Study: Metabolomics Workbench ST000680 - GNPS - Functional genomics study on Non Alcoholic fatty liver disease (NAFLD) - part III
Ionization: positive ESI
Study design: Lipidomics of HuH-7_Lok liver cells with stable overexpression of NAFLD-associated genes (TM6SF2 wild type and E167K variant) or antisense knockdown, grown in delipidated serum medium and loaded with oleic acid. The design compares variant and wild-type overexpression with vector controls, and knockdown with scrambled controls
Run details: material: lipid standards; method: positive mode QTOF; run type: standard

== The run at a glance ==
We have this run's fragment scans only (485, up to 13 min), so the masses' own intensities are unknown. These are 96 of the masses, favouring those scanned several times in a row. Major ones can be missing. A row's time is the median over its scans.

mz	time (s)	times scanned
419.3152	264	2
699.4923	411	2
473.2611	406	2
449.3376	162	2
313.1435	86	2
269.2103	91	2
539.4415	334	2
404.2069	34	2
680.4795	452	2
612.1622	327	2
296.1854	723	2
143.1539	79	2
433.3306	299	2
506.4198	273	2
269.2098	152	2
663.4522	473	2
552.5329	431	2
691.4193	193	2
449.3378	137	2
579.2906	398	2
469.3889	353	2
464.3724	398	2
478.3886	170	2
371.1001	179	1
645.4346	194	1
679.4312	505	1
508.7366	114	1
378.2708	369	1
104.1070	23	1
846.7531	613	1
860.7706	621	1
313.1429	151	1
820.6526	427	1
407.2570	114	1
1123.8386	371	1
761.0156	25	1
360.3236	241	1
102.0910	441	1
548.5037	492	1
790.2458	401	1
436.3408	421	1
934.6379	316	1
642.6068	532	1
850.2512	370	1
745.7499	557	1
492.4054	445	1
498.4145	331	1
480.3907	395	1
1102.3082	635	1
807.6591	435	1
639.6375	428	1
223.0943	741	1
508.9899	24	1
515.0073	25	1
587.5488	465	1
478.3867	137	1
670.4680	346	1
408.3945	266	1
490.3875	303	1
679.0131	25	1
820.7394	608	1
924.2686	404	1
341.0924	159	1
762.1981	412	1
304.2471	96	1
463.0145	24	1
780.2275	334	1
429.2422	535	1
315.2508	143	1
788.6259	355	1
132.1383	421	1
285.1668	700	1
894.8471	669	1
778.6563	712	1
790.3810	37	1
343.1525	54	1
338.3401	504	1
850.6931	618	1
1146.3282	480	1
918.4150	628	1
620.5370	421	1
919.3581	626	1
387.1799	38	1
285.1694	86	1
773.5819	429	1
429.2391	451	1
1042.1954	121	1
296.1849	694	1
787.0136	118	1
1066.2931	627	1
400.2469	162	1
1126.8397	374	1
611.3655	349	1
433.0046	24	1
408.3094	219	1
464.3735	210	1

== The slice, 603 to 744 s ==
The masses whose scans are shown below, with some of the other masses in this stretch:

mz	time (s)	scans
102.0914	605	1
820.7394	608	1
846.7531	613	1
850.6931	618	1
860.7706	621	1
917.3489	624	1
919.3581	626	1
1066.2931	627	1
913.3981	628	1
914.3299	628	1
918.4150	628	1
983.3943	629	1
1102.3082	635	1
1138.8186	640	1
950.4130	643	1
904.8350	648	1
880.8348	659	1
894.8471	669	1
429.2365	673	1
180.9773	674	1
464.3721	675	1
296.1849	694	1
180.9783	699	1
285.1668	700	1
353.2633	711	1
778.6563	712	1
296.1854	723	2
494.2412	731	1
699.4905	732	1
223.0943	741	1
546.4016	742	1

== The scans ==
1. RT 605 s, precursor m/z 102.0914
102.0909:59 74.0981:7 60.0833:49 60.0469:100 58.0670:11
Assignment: Ion formula probably C5H12NO+.

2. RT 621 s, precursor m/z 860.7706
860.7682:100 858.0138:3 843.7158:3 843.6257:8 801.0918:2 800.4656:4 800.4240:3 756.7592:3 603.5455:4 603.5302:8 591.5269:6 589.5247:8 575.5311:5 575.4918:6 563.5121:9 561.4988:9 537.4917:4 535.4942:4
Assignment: Ion formula probably C54H102NO6+. Estimated probability 0.76.
Peak formulas, by exact mass:
537.4917: C34H65O4+
591.5269: C38H71O4+
603.5302: C39H71O4+
756.7592: C51H98NO2+ (loss of C3H4O4)
860.7682: C54H102NO6+ precursor

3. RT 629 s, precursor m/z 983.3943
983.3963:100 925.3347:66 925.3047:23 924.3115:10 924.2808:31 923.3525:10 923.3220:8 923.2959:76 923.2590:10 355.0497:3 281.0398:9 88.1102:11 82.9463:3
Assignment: Losses from the precursor: C3H9N to 924.3115. Small ions: 88.1102 C5H14N+.

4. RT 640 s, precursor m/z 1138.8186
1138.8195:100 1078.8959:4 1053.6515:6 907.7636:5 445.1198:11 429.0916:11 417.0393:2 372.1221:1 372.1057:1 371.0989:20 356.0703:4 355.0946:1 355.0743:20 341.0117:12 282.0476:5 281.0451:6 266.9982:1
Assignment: Likely siloxane background ion. Estimated probability 0.95.

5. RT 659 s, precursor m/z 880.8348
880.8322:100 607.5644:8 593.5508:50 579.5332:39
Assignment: Likely formula C55H106O6 ([M+NH4]+, ion C55H110NO6+). Estimated probability 1.00. Likely class: Glycerolipids.
Peak formulas, by exact mass:
579.5332: C37H71O4+
593.5508: C38H73O4+
607.5644: C39H75O4+
880.8322: C55H110NO6+ precursor

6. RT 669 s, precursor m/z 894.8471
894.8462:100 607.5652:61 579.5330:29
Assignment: Likely formula C56H108O6 ([M+NH4]+, ion C56H112NO6+). Estimated probability 1.00.
Peak formulas, by exact mass:
579.5330: C37H71O4+
607.5652: C39H75O4+
894.8462: C56H112NO6+ precursor

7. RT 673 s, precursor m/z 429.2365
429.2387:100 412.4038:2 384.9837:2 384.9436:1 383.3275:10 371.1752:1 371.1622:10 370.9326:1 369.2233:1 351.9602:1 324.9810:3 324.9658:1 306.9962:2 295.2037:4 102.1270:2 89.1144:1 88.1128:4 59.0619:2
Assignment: Small ions: 102.1270 C6H16N+, 88.1128 C5H14N+, 59.0619 C2H7N2+.

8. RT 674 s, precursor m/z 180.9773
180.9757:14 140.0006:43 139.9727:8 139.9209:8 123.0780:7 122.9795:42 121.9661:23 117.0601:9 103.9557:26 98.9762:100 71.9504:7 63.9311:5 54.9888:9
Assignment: Likely inorganic or metal-containing ion. Estimated probability 0.80.

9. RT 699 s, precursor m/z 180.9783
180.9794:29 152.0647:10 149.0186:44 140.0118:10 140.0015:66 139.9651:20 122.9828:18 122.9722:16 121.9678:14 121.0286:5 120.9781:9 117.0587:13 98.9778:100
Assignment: Likely inorganic or metal-containing ion. Estimated probability 0.80.

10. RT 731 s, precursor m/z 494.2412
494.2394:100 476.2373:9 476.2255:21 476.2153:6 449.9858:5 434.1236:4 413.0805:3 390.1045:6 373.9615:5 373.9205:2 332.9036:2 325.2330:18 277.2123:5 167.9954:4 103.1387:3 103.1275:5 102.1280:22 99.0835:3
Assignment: Losses from the precursor: H2O to 476.2255. Small ions: 102.1280 C6H16N+.

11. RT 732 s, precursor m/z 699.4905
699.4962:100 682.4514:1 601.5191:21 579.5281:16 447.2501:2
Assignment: Likely formula C37H73O8P ([M+Na]+, ion C37H73NaO8P+). This scan alone may not settle the call. Estimated probability 0.74.
Peak formulas, by exact mass:
601.5191: C37H70NaO4+ (loss of H3PO4)
699.4962: C37H73NaO8P+ precursor

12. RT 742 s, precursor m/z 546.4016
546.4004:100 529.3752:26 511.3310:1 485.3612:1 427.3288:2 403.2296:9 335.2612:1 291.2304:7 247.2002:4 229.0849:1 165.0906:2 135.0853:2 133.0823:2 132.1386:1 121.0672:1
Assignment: Likely formula C29H52O8 ([M+NH4]+, ion C29H56NO8+). Estimated probability 0.96. Likely class: Benzene and substituted derivatives.
Peak formulas, by exact mass:
165.0906: C10H13O2+
229.0849: C14H13O3+
291.2304: C19H31O2+
403.2296: C20H35O8+ (loss of C9H21N)
529.3752: C29H53O8+ (loss of NH3)
546.4004: C29H56NO8+ precursor
Chance of each structure for C29H52O8 [M+NH4]+:
CCCCCCC(C)(C)c1ccc(OCCOCCOCCOCCOCCOCCOCCO)cc1 0.17
CCCCCCCCCc1ccc(OCCOCCOCCOCCOCCOCCOCCO)cc1 0.15
CCC(C)CCC(CC)c1ccc(OCCOCCOCCOCCOCCOCCOCCO)cc1 0.05
CC(C)CCCCCCc1ccc(OCCOCCOCCOCCOCCOCCOCCO)cc1 0.04
not listed 0.59

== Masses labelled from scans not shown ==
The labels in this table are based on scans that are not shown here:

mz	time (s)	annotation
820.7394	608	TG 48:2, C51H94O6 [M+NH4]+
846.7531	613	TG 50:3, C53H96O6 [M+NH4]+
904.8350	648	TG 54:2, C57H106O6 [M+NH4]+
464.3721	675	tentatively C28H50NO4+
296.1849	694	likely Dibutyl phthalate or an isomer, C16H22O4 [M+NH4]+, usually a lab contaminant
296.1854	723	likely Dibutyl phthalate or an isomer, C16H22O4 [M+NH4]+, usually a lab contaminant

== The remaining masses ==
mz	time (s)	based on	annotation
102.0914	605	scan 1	tentatively C5H12NO+
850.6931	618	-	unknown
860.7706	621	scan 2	tentatively C54H102NO6+
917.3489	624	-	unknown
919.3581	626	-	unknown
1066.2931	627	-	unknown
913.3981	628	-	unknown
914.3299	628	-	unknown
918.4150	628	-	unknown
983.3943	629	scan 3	unknown
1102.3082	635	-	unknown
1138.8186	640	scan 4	probably a siloxane background ion
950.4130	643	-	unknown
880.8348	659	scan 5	probably C55H106O6 [M+NH4]+
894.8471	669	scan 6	probably C56H108O6 [M+NH4]+
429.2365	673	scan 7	unknown
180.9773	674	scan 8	probably an inorganic or metal-containing ion
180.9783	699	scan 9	probably an inorganic or metal-containing ion
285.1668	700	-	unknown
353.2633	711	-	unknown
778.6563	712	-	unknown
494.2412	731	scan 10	unknown
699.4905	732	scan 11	probably C37H73O8P [M+Na]+
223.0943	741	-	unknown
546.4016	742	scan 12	probably C29H52O8 [M+NH4]+